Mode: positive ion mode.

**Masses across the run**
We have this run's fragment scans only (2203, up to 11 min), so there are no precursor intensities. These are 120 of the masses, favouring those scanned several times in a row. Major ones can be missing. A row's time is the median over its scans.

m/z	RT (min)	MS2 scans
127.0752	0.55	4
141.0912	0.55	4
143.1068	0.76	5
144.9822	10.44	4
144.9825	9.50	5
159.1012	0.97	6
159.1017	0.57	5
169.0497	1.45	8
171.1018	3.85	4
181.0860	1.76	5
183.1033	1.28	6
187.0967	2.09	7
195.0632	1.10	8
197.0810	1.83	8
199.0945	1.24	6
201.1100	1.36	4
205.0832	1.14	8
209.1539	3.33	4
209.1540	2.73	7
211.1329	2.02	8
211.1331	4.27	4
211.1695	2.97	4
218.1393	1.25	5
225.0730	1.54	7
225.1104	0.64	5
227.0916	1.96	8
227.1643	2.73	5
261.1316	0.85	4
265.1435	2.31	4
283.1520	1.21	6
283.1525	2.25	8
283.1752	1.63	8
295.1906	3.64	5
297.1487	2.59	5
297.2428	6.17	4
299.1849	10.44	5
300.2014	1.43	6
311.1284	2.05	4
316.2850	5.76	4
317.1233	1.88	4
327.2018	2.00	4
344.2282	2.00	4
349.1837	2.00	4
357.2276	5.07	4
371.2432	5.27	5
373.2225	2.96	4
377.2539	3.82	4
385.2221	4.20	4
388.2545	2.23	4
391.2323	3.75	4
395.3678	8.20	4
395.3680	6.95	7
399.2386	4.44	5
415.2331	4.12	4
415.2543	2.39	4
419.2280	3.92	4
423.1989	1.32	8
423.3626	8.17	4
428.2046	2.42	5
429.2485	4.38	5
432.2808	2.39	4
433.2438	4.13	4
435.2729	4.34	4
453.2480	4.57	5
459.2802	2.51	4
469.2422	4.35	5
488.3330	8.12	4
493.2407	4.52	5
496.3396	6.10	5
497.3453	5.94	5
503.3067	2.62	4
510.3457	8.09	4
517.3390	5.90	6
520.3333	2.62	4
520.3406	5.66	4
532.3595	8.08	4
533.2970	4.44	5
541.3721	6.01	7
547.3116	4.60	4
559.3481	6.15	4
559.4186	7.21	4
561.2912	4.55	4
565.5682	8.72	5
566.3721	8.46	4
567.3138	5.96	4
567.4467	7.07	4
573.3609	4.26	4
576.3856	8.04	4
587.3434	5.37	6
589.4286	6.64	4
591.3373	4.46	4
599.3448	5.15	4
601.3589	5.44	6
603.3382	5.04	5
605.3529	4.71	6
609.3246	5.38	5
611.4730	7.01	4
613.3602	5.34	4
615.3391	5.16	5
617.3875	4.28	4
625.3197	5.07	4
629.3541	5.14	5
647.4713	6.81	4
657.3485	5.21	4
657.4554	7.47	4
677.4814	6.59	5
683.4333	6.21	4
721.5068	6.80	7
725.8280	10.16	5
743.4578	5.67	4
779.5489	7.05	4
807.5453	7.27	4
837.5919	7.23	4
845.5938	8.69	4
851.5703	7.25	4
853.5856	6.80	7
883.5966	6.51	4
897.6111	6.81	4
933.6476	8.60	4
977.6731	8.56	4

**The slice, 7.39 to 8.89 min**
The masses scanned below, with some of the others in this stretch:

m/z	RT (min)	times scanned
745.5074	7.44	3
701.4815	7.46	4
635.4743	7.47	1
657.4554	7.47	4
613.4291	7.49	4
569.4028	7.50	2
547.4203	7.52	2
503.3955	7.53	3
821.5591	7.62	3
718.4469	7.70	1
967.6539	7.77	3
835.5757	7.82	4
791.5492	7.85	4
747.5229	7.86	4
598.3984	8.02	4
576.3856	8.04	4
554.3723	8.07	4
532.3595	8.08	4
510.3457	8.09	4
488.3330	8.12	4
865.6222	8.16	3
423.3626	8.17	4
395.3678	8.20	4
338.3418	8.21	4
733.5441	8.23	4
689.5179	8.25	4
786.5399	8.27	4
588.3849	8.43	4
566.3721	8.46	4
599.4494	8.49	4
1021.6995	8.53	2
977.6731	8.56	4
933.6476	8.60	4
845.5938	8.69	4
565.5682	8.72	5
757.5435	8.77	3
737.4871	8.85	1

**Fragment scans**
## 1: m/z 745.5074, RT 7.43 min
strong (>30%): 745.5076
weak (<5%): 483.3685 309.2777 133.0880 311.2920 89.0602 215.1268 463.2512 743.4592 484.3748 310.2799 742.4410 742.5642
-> Best ion formula, uncertain: C38H74NaO12+. Estimated probability 0.63.
Chance of each structure for C38H74O12 [M+Na]+: CCCCCCCCC=CCCCCCCCC(=O)OCCOCCOCCOCCOCCOCCOCCOCCOCCOCCO (in silico): 0.22; other: 0.78
Peak formulas, by exact mass: 89.0602 C4H9O2+; 215.1268 C11H19O4+; 309.2777 C20H37O2+; 483.3685 C28H51O6+; 745.5076 C38H74NaO12+ (precursor)

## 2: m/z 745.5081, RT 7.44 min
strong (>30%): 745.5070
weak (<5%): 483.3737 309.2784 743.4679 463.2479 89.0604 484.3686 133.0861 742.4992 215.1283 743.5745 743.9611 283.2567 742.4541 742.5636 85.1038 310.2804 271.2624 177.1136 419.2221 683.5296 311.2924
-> Best ion formula, uncertain: C38H74NaO12+. This scan alone may not settle the call.

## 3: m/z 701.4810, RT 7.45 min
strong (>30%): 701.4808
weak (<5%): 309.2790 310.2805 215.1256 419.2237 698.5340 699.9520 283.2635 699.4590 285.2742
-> [M+Na]+ of C36H70O11; a weak lead is CCCCCCCCC=CCCCCCCCC(=O)OCCOCCOCCOCCOCCOCCOCCOCCOCCO or something close to it. Estimated probability 0.61.
Peak formulas, by exact mass: 215.1256 C9H20NaO4+; 283.2635 C18H35O2+; 309.2790 C20H37O2+; 419.2237 C18H36NaO9+; 701.4808 C36H70NaO11+ (precursor)

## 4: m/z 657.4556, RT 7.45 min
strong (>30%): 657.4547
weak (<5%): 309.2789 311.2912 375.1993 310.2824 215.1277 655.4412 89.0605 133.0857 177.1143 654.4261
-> [M+Na]+ of C34H66O10; a weak lead is CCCCCCCCC=CCCCCCCCC(=O)OCCOCCOCCOCCOCCOCCOCCOCCO or something close to it. Estimated probability 0.69.
Peak formulas, by exact mass: 215.1277 C11H19O4+; 309.2789 C20H37O2+; 657.4547 C34H66NaO10+ (precursor)

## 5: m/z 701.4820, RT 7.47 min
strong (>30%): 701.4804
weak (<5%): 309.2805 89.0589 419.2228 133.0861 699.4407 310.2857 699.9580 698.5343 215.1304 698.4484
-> Best ion formula, uncertain: C36H70NaO11+.

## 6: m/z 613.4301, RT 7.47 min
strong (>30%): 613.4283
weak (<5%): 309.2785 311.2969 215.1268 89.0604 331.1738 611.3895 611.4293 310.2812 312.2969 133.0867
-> C32H62NaO9+; most likely C32H62O9 as [M+Na]+. No structure assigned. Estimated probability 0.76.
Chance of each structure for C32H62O9 [M+Na]+: CCCCCCCCC=CCCCCCCCC(=O)OCCOCCOCCOCCOCCOCCOCCO (in silico): 0.19; other: 0.81
Peak formulas, by exact mass: 215.1268 C11H19O4+; 309.2785 C20H37O2+; 331.1738 C16H27O7+; 613.4283 C32H62NaO9+ (precursor)

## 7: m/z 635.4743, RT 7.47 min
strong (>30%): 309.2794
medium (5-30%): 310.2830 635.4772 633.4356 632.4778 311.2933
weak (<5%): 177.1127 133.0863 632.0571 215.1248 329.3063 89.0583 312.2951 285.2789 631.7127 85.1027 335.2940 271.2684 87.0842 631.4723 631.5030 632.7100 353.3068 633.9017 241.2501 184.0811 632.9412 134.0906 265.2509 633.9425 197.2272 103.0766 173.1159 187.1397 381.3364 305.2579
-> Appears at about the same time as scan 4, and together they fit one molecule, C34H66O10, as [M+Na]+ there and [M+H]+ here. [M+H]+ of C34H66O10; a weak lead is CCCCCCCCC=CCCCCCCCC(=O)OCCOCCOCCOCCOCCOCCOCCOCCO or something close to it. Estimated probability 0.52.
Peak formulas, by exact mass: 309.2794 C20H37O2+; 311.2933 C20H39O2+; 635.4772 C34H67O10+ (precursor)

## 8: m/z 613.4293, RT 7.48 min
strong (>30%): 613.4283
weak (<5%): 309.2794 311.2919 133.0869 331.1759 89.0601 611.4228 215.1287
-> Ion formula C32H62NaO9+; adduct and structure open. This scan alone may not settle the call.

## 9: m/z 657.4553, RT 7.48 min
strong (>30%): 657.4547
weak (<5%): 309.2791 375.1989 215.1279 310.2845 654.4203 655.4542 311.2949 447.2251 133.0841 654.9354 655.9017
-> [M+Na]+ of C34H66O10; a weak lead is CCCCCCCCC=CCCCCCCCC(=O)OCCOCCOCCOCCOCCOCCOCCOCCO or something close to it. Estimated probability 0.62.
Peak formulas, by exact mass: 215.1279 C11H19O4+; 309.2791 C20H37O2+; 311.2949 C20H39O2+; 657.4547 C34H66NaO10+ (precursor)

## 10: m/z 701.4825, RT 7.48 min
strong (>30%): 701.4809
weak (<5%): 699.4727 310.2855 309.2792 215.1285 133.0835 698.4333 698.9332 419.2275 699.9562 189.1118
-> Best ion formula, uncertain: C36H70NaO11+.

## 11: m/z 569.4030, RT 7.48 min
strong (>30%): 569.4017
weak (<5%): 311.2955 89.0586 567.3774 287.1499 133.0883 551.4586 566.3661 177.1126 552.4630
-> Best ion formula, uncertain: C30H58NaO8+. This scan alone may not settle the call.

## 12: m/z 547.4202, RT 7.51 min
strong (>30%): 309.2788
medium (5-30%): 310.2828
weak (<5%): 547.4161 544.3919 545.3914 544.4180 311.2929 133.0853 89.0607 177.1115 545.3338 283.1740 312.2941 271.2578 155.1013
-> [M+H]+ of C30H58O8; a weak lead is CCCCCCCCC=CCCCCCCCC(=O)OCCOCCOCCOCCOCCOCCO or something close to it. Estimated probability 0.54.
Peak formulas, by exact mass: 309.2788 C20H37O2+; 547.4161 C30H59O8+ (precursor)

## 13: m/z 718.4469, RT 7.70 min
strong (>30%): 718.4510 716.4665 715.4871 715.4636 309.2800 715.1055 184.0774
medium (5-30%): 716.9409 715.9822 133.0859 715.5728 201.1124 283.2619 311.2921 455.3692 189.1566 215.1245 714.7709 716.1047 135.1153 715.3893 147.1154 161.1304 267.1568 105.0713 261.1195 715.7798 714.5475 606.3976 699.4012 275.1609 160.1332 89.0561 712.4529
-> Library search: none. Formula: undetermined. Small ions: 160.1332 C8H18NO2+, 133.0859 C6H13O3+.

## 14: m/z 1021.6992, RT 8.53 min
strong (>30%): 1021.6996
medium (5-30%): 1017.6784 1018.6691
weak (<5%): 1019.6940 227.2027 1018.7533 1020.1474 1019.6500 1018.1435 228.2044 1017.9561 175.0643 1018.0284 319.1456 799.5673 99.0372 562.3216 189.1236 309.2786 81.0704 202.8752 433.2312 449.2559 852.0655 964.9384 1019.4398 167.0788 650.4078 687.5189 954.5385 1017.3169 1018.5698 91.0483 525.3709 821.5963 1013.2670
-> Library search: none. Formula: undetermined. Small ions: 81.0704 C6H9+.

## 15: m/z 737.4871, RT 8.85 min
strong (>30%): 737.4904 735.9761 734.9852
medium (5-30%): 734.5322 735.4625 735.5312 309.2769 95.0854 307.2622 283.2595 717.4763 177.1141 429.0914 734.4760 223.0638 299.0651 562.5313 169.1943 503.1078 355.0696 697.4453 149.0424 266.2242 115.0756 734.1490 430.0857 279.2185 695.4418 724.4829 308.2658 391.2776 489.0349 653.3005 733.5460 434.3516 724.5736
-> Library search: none. Formula: undetermined. Small ions: 169.1943 C12H25+, 115.0756 C6H11O2+, 95.0854 C7H11+.

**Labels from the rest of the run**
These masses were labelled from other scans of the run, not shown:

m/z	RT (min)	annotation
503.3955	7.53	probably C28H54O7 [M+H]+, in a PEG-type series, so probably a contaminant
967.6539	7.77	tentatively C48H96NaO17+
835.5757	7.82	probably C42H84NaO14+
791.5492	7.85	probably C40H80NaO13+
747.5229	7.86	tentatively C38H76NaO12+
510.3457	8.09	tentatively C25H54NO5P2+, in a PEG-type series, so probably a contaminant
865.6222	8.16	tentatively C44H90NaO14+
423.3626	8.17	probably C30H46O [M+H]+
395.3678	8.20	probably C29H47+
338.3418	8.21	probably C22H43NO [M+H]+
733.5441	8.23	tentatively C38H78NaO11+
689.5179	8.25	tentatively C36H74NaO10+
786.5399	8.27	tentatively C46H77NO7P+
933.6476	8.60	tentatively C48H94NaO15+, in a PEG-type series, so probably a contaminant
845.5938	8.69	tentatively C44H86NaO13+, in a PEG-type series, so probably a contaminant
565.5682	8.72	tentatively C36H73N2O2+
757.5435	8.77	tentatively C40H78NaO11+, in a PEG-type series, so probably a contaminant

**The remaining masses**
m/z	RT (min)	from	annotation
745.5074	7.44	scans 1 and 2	tentatively C38H74NaO12+, in a PEG-type series, so probably a contaminant
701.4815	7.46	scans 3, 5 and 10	tentatively CCCCCCCCC=CCCCCCCCC(=O)OCCOCCOCCOCCOCCOCCOCCOCCOCCO or an isomer, C36H70O11 [M+Na]+, usually a lab contaminant
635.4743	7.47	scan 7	tentatively CCCCCCCCC=CCCCCCCCC(=O)OCCOCCOCCOCCOCCOCCOCCOCCO or an isomer, C34H66O10 [M+H]+, usually a lab contaminant
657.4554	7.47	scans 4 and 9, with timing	probably [M+Na]+ of the molecule that gives 635.4743 (C34H66O10), usually a lab contaminant
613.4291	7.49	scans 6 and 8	probably C32H62O9 [M+Na]+, in a PEG-type series, so probably a contaminant
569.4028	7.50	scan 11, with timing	probably [M+Na]+ of the molecule that gives 547.4203 (tentatively CCCCCCCCC=CCCCCCCCC(=O)OCCOCCOCCOCCOCCOCCO or an isomer), usually a lab contaminant
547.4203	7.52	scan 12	tentatively CCCCCCCCC=CCCCCCCCC(=O)OCCOCCOCCOCCOCCOCCO or an isomer, C30H58O8 [M+H]+, usually a lab contaminant
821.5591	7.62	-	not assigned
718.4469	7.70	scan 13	not assigned
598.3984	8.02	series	likely a PEG-type polymer or detergent, in a series with steps of C2H4O
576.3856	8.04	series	likely a PEG-type polymer or detergent, in a series with steps of C2H4O
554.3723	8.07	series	likely a PEG-type polymer or detergent, in a series with steps of C2H4O
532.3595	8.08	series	likely a PEG-type polymer or detergent, in a series with steps of C2H4O
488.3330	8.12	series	likely a PEG-type polymer or detergent, in a series with steps of C2H4O
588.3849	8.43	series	likely a PEG-type polymer or detergent, in a series with steps of C2H4O
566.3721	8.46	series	likely a PEG-type polymer or detergent, in a series with steps of C2H4O
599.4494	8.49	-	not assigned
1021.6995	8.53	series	likely a PEG-type polymer or detergent, in a series with steps of C2H4O
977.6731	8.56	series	likely a PEG-type polymer or detergent, in a series with steps of C2H4O
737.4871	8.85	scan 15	not assigned

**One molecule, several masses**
- At 7.47 min, 2 masses probably come from one molecule, tentatively CCCCCCCCC=CCCCCCCCC(=O)OCCOCCOCCOCCOCCOCCOCCOCCO or an isomer (C34H66O10), usually a lab contaminant: 635.4743 [M+H]+ and 657.4554 [M+Na]+.
- At 7.52 min, 2 masses probably come from one molecule, tentatively CCCCCCCCC=CCCCCCCCC(=O)OCCOCCOCCOCCOCCOCCO or an isomer (C30H58O8), usually a lab contaminant: 547.4203 [M+H]+ and 569.4028 [M+Na]+.